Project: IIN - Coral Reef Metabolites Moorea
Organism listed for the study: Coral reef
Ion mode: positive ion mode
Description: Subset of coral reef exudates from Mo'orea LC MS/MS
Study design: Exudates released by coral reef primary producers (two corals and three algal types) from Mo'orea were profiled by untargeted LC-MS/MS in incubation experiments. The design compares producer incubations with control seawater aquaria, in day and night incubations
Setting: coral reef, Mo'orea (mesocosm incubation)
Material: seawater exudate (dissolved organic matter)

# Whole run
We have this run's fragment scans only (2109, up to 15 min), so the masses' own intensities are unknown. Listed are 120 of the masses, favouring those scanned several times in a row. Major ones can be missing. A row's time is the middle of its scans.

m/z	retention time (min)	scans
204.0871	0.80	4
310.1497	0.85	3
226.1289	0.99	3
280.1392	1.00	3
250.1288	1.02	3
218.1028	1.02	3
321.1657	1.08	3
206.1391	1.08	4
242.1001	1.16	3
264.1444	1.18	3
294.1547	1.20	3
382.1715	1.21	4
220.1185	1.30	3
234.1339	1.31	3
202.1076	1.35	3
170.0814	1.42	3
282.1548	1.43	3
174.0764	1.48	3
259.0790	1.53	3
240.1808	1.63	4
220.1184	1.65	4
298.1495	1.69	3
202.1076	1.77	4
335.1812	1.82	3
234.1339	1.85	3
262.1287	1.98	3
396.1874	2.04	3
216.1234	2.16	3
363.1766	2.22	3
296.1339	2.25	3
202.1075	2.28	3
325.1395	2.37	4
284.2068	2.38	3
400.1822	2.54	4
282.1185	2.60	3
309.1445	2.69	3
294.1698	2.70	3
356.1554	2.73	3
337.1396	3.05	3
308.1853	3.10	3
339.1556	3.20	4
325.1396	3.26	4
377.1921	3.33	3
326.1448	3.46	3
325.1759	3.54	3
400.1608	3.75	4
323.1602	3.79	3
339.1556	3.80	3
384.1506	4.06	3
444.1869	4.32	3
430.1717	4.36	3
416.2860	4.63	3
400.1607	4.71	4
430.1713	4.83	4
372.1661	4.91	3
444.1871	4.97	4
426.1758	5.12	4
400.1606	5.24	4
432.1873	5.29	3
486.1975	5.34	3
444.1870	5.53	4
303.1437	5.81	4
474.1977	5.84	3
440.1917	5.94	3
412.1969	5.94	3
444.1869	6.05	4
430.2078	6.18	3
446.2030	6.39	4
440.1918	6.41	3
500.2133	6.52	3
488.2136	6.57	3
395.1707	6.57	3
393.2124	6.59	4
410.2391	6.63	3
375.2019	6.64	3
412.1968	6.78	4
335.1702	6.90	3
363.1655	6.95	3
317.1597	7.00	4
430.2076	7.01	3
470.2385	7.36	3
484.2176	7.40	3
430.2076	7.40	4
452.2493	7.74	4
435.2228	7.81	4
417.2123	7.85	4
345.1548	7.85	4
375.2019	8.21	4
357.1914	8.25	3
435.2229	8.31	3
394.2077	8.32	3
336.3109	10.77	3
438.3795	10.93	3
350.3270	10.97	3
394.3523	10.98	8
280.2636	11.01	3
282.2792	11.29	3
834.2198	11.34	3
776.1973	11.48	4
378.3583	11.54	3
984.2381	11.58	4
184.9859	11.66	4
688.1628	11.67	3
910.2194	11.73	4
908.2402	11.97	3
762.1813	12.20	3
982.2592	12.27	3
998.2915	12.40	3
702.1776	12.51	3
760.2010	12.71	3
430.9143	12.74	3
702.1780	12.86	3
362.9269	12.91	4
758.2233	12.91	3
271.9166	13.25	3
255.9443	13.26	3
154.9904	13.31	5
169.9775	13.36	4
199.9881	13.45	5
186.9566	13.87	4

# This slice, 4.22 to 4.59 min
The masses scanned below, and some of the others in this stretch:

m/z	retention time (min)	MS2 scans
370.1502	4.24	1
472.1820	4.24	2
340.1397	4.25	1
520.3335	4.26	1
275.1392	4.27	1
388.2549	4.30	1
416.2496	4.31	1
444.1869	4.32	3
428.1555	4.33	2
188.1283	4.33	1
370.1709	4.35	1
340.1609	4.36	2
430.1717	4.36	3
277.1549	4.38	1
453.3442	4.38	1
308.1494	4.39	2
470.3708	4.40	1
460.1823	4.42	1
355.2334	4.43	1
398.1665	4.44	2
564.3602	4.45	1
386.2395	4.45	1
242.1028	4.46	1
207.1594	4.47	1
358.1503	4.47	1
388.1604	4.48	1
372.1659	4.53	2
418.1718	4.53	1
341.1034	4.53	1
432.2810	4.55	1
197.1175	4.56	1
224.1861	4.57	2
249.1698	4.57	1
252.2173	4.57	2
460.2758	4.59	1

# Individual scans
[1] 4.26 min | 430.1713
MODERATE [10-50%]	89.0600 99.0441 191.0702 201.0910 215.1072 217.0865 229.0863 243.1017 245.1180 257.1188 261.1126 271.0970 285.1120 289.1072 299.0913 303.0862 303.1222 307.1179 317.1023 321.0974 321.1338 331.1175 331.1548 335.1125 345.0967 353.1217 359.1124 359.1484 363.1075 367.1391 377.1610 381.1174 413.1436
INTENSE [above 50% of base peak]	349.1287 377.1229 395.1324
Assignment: Ion C19H28NO10+, likely [M+NH4]+ of C19H24O10; structure open. Confidence 0.94.
Peak formulas, by exact mass: 413.1436 = C19H25O10+ loss of NH3; 381.1174 = C18H21O9+; 377.1229 = C19H21O8+ loss of 2 H2O + NH3; 367.1391 = C18H23O8+ loss of CH5NO2; 363.1075 = C18H19O8+; 359.1124 = C19H19O7+; 349.1287 = C18H21O7+; 345.0967 = C18H17O7+; 335.1125 = C17H19O7+; 331.1175 = C18H19O6+; 321.1338 = C17H21O6+; 321.0974 = C16H17O7+; 317.1023 = C17H17O6+; 307.1179 = C16H19O6+; 303.1222 = C17H19O5+; 303.0862 = C16H15O6+; 299.0913 = C17H15O5+; 289.1072 = C16H17O5+; 285.1120 = C17H17O4+; 271.0970 = C16H15O4+; 261.1126 = C15H17O4+; 245.1180 = C15H17O3+; 229.0863 = C14H13O3+; 217.0865 = C13H13O3+; 215.1072 = C14H15O2+; 201.0910 = C13H13O2+; 191.0702 = C11H11O3+; 99.0441 = C5H7O2+; 89.0600 = C4H9O2+

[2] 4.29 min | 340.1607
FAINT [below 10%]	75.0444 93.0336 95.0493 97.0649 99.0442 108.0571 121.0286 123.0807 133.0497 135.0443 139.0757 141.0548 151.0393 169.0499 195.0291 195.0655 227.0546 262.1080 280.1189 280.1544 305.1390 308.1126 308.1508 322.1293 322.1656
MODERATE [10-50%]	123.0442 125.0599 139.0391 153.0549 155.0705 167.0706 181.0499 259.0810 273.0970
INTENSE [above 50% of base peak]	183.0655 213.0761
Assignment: Tentative composition C13H26NO9+. Confidence 0.75.
Peak formulas, by exact mass: 273.0970 = C12H17O7+; 259.0810 = C11H15O7+; 227.0546 = C10H11O6+; 213.0761 = C10H13O5+; 195.0655 = C10H11O4+; 183.0655 = C9H11O4+; 181.0499 = C9H9O4+; 169.0499 = C8H9O4+; 167.0706 = C9H11O3+; 155.0705 = C8H11O3+; 153.0549 = C8H9O3+; 151.0393 = C8H7O3+; 139.0391 = C7H7O3+; 135.0443 = C8H7O2+; 133.0497 = C5H9O4+; 125.0599 = C7H9O2+; 123.0442 = C7H7O2+; 121.0286 = C7H5O2+; 97.0649 = C6H9O+; 95.0493 = C6H7O+; 93.0336 = C6H5O+; 75.0444 = C3H7O2+

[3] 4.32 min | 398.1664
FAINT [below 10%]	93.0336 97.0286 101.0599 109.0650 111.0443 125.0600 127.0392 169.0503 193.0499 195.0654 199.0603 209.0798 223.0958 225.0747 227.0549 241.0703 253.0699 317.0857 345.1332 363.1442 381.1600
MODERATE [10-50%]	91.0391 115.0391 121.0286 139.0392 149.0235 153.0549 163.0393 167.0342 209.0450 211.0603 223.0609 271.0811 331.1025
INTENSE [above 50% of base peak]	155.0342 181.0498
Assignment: Ion C15H28NO11+, likely [M+NH4]+ of C15H24O11; structure open. Confidence 0.90.
Peak formulas, by exact mass: 331.1025 = C14H19O9+; 271.0811 = C12H15O7+; 223.0958 = C12H15O4+; 211.0603 = C10H11O5+; 209.0450 = C10H9O5+; 199.0603 = C9H11O5+; 195.0654 = C10H11O4+; 193.0499 = C10H9O4+; 181.0498 = C9H9O4+; 169.0503 = C8H9O4+; 167.0342 = C8H7O4+; 163.0393 = C9H7O3+; 155.0342 = C7H7O4+; 153.0549 = C8H9O3+; 149.0235 = C8H5O3+; 139.0392 = C7H7O3+; 127.0392 = C6H7O3+; 125.0600 = C7H9O2+; 121.0286 = C7H5O2+; 115.0391 = C5H7O3+; 111.0443 = C6H7O2+; 109.0650 = C7H9O+; 101.0599 = C5H9O2+; 93.0336 = C6H5O+; 91.0391 = C3H7O3+

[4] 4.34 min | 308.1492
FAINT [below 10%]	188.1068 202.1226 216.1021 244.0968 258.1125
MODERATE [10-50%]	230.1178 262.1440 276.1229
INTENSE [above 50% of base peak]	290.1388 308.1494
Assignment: Ion C16H22NO5+, likely [M+H]+ of C16H21NO5; structure open. Confidence 0.98.
Peak formulas, by exact mass: 308.1494 = C16H22NO5+ (precursor); 290.1388 = C16H20NO4+ loss of H2O; 276.1229 = C15H18NO4+ loss of CH4O; 262.1440 = C15H20NO3+ loss of CH2O2; 258.1125 = C15H16NO3+; 230.1178 = C14H16NO2+ loss of C2H6O3

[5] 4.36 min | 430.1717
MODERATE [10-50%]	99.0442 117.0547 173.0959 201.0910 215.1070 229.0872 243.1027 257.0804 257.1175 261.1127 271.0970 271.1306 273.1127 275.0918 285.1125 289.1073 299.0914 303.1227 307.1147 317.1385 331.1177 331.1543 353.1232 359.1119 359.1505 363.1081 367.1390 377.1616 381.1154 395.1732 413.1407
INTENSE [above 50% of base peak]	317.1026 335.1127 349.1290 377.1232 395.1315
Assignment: Ion C19H28NO10+, likely [M+NH4]+ of C19H24O10; structure open. Confidence 0.97.
Peak formulas, by exact mass: 377.1232 = C19H21O8+ loss of 2 H2O + NH3; 367.1390 = C18H23O8+ loss of CH5NO2; 363.1081 = C18H19O8+; 359.1119 = C19H19O7+; 353.1232 = C17H21O8+ loss of C2H7NO2; 349.1290 = C18H21O7+; 335.1127 = C17H19O7+; 331.1177 = C18H19O6+; 317.1385 = C18H21O5+; 317.1026 = C17H17O6+; 303.1227 = C17H19O5+; 299.0914 = C17H15O5+; 289.1073 = C16H17O5+; 285.1125 = C17H17O4+; 273.1127 = C16H17O4+; 271.0970 = C16H15O4+; 261.1127 = C15H17O4+; 257.1175 = C16H17O3+; 215.1070 = C14H15O2+; 201.0910 = C13H13O2+; 173.0959 = C12H13O+; 117.0547 = C5H9O3+; 99.0442 = C5H7O2+

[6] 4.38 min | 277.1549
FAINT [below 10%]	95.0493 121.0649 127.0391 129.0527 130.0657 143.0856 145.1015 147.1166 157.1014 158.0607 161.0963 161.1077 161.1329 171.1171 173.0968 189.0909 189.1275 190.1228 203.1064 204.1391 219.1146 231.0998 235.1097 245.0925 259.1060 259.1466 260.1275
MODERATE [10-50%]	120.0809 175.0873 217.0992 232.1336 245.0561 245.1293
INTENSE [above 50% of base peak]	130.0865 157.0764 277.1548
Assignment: Tentative composition C15H21N2O3+. Confidence 0.76.
Peak formulas, by exact mass: 277.1548 = C15H21N2O3+ (precursor); 260.1275 = C15H18NO3+ loss of NH3; 245.1293 = C14H17N2O2+ loss of CH4O; 232.1336 = C14H18NO2+ loss of CH3NO; 204.1391 = C13H18NO+ loss of C2H3NO2; 203.1064 = C13H15O2+ loss of C2H6N2O; 190.1228 = C12H16NO+ loss of C3H5NO2; 189.1275 = C13H17O+ loss of C2H4N2O2; 189.0909 = C12H13O2+ loss of C3H8N2O; 175.0873 = C10H11N2O+; 173.0968 = C12H13O+; 171.1171 = C13H15+; 161.1329 = C12H17+; 161.1077 = C10H13N2+; 161.0963 = C11H13O+; 158.0607 = C10H8NO+; 157.1014 = C12H13+; 157.0764 = C10H9N2+; 147.1166 = C11H15+; 145.1015 = C11H13+; 143.0856 = C11H11+; 130.0865 = C6H12NO2+; 130.0657 = C9H8N+; 127.0391 = C6H7O3+; 121.0649 = C8H9O+; 120.0809 = C8H10N+; 95.0493 = C6H7O+

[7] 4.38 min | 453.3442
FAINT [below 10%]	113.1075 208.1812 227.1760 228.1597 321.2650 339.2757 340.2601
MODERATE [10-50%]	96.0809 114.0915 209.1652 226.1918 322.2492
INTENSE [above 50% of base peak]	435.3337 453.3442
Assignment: Composition C24H45N4O4+; not identified further. Confidence 0.99. Class: Lactams.
Peak formulas, by exact mass: 453.3442 = C24H45N4O4+ (precursor); 435.3337 = C24H43N4O3+ loss of H2O; 340.2601 = C18H34N3O3+; 339.2757 = C18H35N4O2+; 322.2492 = C18H32N3O2+; 228.1597 = C12H22NO3+; 227.1760 = C12H23N2O2+; 226.1918 = C12H24N3O+; 209.1652 = C12H21N2O+; 114.0915 = C6H12NO+; 113.1075 = C6H13N2+; 96.0809 = C6H10N+

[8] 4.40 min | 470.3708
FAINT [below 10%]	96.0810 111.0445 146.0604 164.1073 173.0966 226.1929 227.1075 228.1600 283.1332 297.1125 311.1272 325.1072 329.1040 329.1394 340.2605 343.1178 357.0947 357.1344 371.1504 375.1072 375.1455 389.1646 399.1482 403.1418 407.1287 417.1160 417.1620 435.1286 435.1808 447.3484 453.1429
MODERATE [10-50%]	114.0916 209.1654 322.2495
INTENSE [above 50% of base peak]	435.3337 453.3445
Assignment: Tentatively O=C1CCCCCNC(=O)CCCCCNC(=O)CCCCCNC(=O)CCCCCN1 or a related isomer (C24H44N4O4, [M+NH4]+). Confidence 0.50.
Structure candidates for C24H44N4O4 [M+NH4]+, most likely first: 0.27 O=C1CCCCCNC(=O)CCCCCNC(=O)CCCCCNC(=O)CCCCCN1; 0.73 something else
Peak formulas, by exact mass: 453.3445 = C24H45N4O4+ loss of NH3; 435.3337 = C24H43N4O3+ loss of H2O + NH3; 340.2605 = C18H34N3O3+; 322.2495 = C18H32N3O2+; 228.1600 = C12H22NO3+; 227.1075 = C15H15O2+; 209.1654 = C12H21N2O+; 164.1073 = C10H14NO+; 146.0604 = C9H8NO+; 114.0916 = C6H12NO+; 111.0445 = C6H7O2+; 96.0810 = C6H10N+

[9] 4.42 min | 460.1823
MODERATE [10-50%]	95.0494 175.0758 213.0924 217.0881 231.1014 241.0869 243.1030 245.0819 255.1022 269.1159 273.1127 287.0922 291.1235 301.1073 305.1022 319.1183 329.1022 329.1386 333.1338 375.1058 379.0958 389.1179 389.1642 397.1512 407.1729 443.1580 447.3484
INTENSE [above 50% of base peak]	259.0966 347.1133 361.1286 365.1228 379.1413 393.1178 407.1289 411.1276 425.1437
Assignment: Composition C20H30NO11+; not identified further. Confidence 0.99.
Peak formulas, by exact mass: 425.1437 = C20H25O10+ loss of H2O + NH3; 411.1276 = C19H23O10+; 397.1512 = C19H25O9+ loss of CH5NO2; 393.1178 = C19H21O9+; 365.1228 = C18H21O8+; 361.1286 = C19H21O7+; 347.1133 = C18H19O7+; 333.1338 = C18H21O6+; 329.1386 = C19H21O5+; 329.1022 = C18H17O6+; 319.1183 = C17H19O6+; 301.1073 = C17H17O5+; 291.1235 = C16H19O5+; 245.0819 = C14H13O4+; 241.0869 = C15H13O3+; 231.1014 = C14H15O3+; 217.0881 = C16H11N+•; 175.0758 = C11H11O2+; 95.0494 = C6H7O+

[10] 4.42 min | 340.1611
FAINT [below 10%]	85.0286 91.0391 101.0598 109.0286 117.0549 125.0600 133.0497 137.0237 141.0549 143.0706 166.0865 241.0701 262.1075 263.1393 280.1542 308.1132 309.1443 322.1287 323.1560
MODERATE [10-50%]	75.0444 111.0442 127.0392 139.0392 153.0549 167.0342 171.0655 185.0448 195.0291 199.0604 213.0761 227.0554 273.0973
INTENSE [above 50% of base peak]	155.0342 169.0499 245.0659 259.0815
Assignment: Ion C13H26NO9+, likely [M+NH4]+ of C13H22O9; structure open. Confidence 0.85.
Peak formulas, by exact mass: 273.0973 = C12H17O7+; 259.0815 = C11H15O7+; 245.0659 = C10H13O7+; 241.0701 = C11H13O6+; 227.0554 = C10H11O6+; 213.0761 = C10H13O5+; 185.0448 = C8H9O5+; 171.0655 = C8H11O4+; 169.0499 = C8H9O4+; 167.0342 = C8H7O4+; 166.0865 = C9H12NO2+; 155.0342 = C7H7O4+; 153.0549 = C8H9O3+; 143.0706 = C7H11O3+; 141.0549 = C7H9O3+; 139.0392 = C7H7O3+; 137.0237 = C7H5O3+; 133.0497 = C5H9O4+; 127.0392 = C6H7O3+; 125.0600 = C7H9O2+; 117.0549 = C5H9O3+; 111.0442 = C6H7O2+; 109.0286 = C6H5O2+; 101.0598 = C5H9O2+; 85.0286 = C4H5O2+; 75.0444 = C3H7O2+

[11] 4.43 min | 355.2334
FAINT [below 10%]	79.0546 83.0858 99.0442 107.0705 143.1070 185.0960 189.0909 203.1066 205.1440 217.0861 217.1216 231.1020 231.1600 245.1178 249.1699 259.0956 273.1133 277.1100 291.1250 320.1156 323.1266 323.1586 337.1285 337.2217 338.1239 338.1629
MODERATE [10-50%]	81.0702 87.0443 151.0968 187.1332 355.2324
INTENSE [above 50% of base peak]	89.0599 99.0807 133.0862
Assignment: Ion C16H35O8+, likely [M+H]+ of C16H34O8; structure open. Confidence 0.95.
Peak formulas, by exact mass: 355.2324 = C16H35O8+ (precursor); 337.2217 = C16H33O7+ loss of H2O; 187.1332 = C10H19O3+; 151.0968 = C6H15O4+; 143.1070 = C8H15O2+; 133.0862 = C6H13O3+; 107.0705 = C4H11O3+; 99.0807 = C6H11O+; 89.0599 = C4H9O2+; 87.0443 = C4H7O2+; 81.0702 = C6H9+

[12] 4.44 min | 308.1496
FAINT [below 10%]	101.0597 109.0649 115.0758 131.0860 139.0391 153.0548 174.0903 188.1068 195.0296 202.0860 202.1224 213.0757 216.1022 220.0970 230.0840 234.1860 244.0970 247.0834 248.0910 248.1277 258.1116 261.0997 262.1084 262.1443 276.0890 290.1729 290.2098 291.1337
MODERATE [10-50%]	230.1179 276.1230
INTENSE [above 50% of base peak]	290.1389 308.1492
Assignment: Ion C16H22NO5+, likely [M+H]+ of C16H21NO5; structure open. Confidence 0.94.
Peak formulas, by exact mass: 308.1492 = C16H22NO5+ (precursor); 290.1389 = C16H20NO4+ loss of H2O; 276.1230 = C15H18NO4+ loss of CH4O; 262.1443 = C15H20NO3+ loss of CH2O2; 262.1084 = C14H16NO4+ loss of C2H6O; 248.1277 = C14H18NO3+ loss of C2H4O2; 248.0910 = C13H14NO4+ loss of C3H8O; 230.1179 = C14H16NO2+ loss of C2H6O3; 216.1022 = C13H14NO2+ loss of C3H8O3; 202.1224 = C13H16NO+; 202.0860 = C12H12NO2+; 188.1068 = C12H14NO+

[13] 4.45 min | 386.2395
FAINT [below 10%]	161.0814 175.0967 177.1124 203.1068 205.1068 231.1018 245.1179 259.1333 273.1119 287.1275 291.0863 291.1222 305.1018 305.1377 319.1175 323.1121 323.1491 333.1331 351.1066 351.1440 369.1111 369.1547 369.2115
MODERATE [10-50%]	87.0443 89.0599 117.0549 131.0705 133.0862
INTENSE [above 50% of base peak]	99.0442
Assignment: Ion C16H36NO9+, likely [M+NH4]+ of C16H32O9; structure open. Confidence 0.97.
Structure candidates for C16H32O9 [M+NH4]+, most likely first: 0.27 COC(=O)CCOCCOCCOCCOCCOCCOCCO; 0.73 something else
Peak formulas, by exact mass: 369.2115 = C16H33O9+ loss of NH3; 175.0967 = C8H15O4+; 161.0814 = C7H13O4+; 133.0862 = C6H13O3+; 131.0705 = C6H11O3+; 117.0549 = C5H9O3+; 99.0442 = C5H7O2+; 89.0599 = C4H9O2+; 87.0443 = C4H7O2+

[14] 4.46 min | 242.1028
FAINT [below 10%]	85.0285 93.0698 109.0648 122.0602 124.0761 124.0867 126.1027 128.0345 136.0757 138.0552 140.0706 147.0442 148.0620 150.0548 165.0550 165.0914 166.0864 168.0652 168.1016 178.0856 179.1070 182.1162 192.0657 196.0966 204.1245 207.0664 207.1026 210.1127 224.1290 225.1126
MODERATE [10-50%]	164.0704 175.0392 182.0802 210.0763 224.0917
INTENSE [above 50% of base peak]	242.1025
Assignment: Ion C11H16NO5+, likely [M+H]+ of C11H15NO5; structure open. Confidence 0.83.
Peak formulas, by exact mass: 242.1025 = C11H16NO5+ (precursor); 224.0917 = C11H14NO4+ loss of H2O; 210.0763 = C10H12NO4+ loss of CH4O; 196.0966 = C10H14NO3+ loss of CH2O2; 192.0657 = C10H10NO3+; 178.0856 = C10H12NO2+ loss of CH2O2 + H2O; 175.0392 = C10H7O3+; 168.1016 = C9H14NO2+ loss of C2H2O3; 168.0652 = C8H10NO3+ loss of C3H6O2; 164.0704 = C9H10NO2+ loss of C2H6O3; 150.0548 = C8H8NO2+ loss of C3H8O3; 147.0442 = C9H7O2+; 136.0757 = C8H10NO+; 128.0345 = C5H6NO3+; 122.0602 = C7H8NO+

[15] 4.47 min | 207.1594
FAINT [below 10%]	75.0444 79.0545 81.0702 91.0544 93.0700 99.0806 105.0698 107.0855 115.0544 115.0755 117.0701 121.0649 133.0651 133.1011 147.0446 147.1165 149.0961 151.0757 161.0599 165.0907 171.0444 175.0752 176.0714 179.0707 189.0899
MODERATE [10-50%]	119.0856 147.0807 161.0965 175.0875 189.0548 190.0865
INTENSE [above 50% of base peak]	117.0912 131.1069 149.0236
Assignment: Ion C10H23O4+, likely [M+H]+ of C10H22O4; structure open.

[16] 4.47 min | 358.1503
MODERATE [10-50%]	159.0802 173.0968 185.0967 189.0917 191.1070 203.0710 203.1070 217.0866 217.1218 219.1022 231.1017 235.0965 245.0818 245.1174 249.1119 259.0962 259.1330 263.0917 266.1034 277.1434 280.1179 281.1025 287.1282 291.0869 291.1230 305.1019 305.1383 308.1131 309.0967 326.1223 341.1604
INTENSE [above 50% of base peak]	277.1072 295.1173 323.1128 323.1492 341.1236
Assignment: Composition C16H24NO8+; not identified further. Confidence 1.00.
Peak formulas, by exact mass: 341.1236 = C16H21O8+ loss of NH3; 323.1128 = C16H19O7+ loss of H2O + NH3; 309.0967 = C15H17O7+; 308.1131 = C15H18NO6+; 305.1019 = C16H17O6+ loss of 2 H2O + NH3; 295.1173 = C15H19O6+ loss of CH5NO2; 291.0869 = C15H15O6+; 281.1025 = C14H17O6+ loss of C2H7NO2; 280.1179 = C14H18NO5+ loss of C2H6O3; 277.1072 = C15H17O5+; 266.1034 = C13H16NO5+ loss of C3H8O3; 263.0917 = C14H15O5+; 259.0962 = C15H15O4+; 249.1119 = C14H17O4+; 245.1174 = C15H17O3+; 245.0818 = C14H13O4+; 235.0965 = C13H15O4+; 231.1017 = C14H15O3+; 219.1022 = C13H15O3+; 217.1218 = C14H17O2+; 217.0866 = C13H13O3+; 203.1070 = C13H15O2+; 191.1070 = C12H15O2+; 189.0917 = C12H13O2+; 185.0967 = C13H13O+; 173.0968 = C12H13O+; 159.0802 = C11H11O+

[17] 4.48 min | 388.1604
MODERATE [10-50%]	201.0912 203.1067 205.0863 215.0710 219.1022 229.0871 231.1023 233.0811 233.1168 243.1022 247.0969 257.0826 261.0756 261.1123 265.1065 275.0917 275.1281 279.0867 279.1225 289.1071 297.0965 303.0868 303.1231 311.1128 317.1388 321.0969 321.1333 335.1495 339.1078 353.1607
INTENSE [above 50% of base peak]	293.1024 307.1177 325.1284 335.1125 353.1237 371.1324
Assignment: Ion C17H26NO9+, likely [M+NH4]+ of C17H22O9; structure open. Confidence 0.98.
Peak formulas, by exact mass: 353.1237 = C17H21O8+ loss of H2O + NH3; 339.1078 = C16H19O8+; 335.1125 = C17H19O7+ loss of 2 H2O + NH3; 325.1284 = C16H21O7+ loss of CH5NO2; 321.0969 = C16H17O7+; 311.1128 = C15H19O7+ loss of C2H7NO2; 307.1177 = C16H19O6+; 303.0868 = C16H15O6+; 297.0965 = C14H17O7+ loss of C3H9NO2; 293.1024 = C15H17O6+; 289.1071 = C16H17O5+; 279.1225 = C15H19O5+; 279.0867 = C14H15O6+; 275.1281 = C16H19O4+; 275.0917 = C15H15O5+; 265.1065 = C14H17O5+; 261.1123 = C15H17O4+; 261.0756 = C14H13O5+; 247.0969 = C14H15O4+; 243.1022 = C15H15O3+; 233.1168 = C14H17O3+; 231.1023 = C14H15O3+; 229.0871 = C14H13O3+; 219.1022 = C13H15O3+; 205.0863 = C12H13O3+; 203.1067 = C13H15O2+; 201.0912 = C13H13O2+

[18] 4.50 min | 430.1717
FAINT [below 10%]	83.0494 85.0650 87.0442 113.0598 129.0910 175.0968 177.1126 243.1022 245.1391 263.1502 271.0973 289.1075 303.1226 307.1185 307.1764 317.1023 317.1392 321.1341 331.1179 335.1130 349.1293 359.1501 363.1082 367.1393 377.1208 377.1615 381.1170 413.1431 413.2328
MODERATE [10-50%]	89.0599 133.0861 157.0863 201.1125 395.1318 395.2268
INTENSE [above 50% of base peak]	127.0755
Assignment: Ion C19H28NO10+, likely [M+NH4]+ of C19H24O10; structure open. Confidence 0.90.
Peak formulas, by exact mass: 413.1431 = C19H25O10+ loss of NH3; 381.1170 = C18H21O9+; 367.1393 = C18H23O8+ loss of CH5NO2; 363.1082 = C18H19O8+; 349.1293 = C18H21O7+; 335.1130 = C17H19O7+; 331.1179 = C18H19O6+; 317.1392 = C18H21O5+; 317.1023 = C17H17O6+; 307.1185 = C16H19O6+; 303.1226 = C17H19O5+; 289.1075 = C16H17O5+; 271.0973 = C16H15O4+; 263.1502 = C12H23O6+; 245.1391 = C12H21O5+; 201.1125 = C10H17O4+; 177.1126 = C8H17O4+; 175.0968 = C8H15O4+; 157.0863 = C8H13O3+; 133.0861 = C6H13O3+; 129.0910 = C7H13O2+; 127.0755 = C7H11O2+; 113.0598 = C6H9O2+; 89.0599 = C4H9O2+; 87.0442 = C4H7O2+; 85.0650 = C5H9O+; 83.0494 = C5H7O+

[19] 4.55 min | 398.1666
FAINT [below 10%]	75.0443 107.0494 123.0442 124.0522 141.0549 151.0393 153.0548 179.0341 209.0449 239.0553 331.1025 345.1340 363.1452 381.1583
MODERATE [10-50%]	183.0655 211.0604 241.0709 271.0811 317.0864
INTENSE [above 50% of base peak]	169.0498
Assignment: Ion C15H28NO11+, likely [M+NH4]+ of C15H24O11; structure open. Confidence 0.87.
Peak formulas, by exact mass: 331.1025 = C14H19O9+; 317.0864 = C13H17O9+; 271.0811 = C12H15O7+; 211.0604 = C10H11O5+; 209.0449 = C10H9O5+; 183.0655 = C9H11O4+; 179.0341 = C9H7O4+; 169.0498 = C8H9O4+; 153.0548 = C8H9O3+; 151.0393 = C8H7O3+

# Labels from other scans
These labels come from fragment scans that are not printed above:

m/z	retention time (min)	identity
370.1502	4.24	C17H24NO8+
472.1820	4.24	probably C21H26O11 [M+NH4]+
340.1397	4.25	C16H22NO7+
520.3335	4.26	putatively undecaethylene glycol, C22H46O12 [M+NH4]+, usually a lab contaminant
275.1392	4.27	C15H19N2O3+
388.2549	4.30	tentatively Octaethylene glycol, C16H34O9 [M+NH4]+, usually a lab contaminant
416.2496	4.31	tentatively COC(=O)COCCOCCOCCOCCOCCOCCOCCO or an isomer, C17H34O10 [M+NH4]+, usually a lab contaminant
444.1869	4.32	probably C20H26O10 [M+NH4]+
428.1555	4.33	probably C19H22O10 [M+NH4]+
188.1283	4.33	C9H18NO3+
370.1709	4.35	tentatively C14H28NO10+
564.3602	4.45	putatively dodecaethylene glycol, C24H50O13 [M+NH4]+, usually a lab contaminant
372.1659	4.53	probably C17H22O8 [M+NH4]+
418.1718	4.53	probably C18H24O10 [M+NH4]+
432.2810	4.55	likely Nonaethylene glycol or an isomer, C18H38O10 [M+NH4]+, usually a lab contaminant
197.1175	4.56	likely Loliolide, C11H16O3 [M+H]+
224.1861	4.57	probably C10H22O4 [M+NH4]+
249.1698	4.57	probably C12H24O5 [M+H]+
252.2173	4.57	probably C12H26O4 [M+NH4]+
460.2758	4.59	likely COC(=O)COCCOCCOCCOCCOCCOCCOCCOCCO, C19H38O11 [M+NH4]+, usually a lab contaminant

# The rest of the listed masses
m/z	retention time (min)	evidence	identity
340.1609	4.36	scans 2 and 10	probably C13H22O9 [M+NH4]+
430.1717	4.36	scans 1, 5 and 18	probably C19H24O10 [M+NH4]+
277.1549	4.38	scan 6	tentatively C15H21N2O3+
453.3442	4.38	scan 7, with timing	probably [M+H]+ of the molecule that gives 470.3708 (tentatively O=C1CCCCCNC(=O)CCCCCNC(=O)CCCCCNC(=O)CCCCCN1 or an isomer), usually a lab contaminant
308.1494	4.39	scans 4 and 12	probably C16H21NO5 [M+H]+
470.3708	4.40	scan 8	tentatively O=C1CCCCCNC(=O)CCCCCNC(=O)CCCCCNC(=O)CCCCCN1 or an isomer, C24H44N4O4 [M+NH4]+, usually a lab contaminant
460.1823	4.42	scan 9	C20H30NO11+
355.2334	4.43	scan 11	probably C16H34O8 [M+H]+, in a PEG-type series, so probably a contaminant
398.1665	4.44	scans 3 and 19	probably C15H24O11 [M+NH4]+
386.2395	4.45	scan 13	probably C16H32O9 [M+NH4]+, in a PEG-type series, so probably a contaminant
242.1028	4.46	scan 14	probably C11H15NO5 [M+H]+
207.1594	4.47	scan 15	probably C10H22O4 [M+H]+
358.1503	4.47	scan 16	C16H24NO8+
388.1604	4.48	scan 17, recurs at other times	probably C17H22O9 [M+NH4]+ (perhaps background, or a peak's tail)
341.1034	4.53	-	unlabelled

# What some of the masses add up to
- At 4.40 min, 2 masses probably come from one molecule, tentatively O=C1CCCCCNC(=O)CCCCCNC(=O)CCCCCNC(=O)CCCCCN1 or an isomer (C24H44N4O4), usually a lab contaminant: 470.3708 [M+NH4]+ and 453.3442 [M+H]+.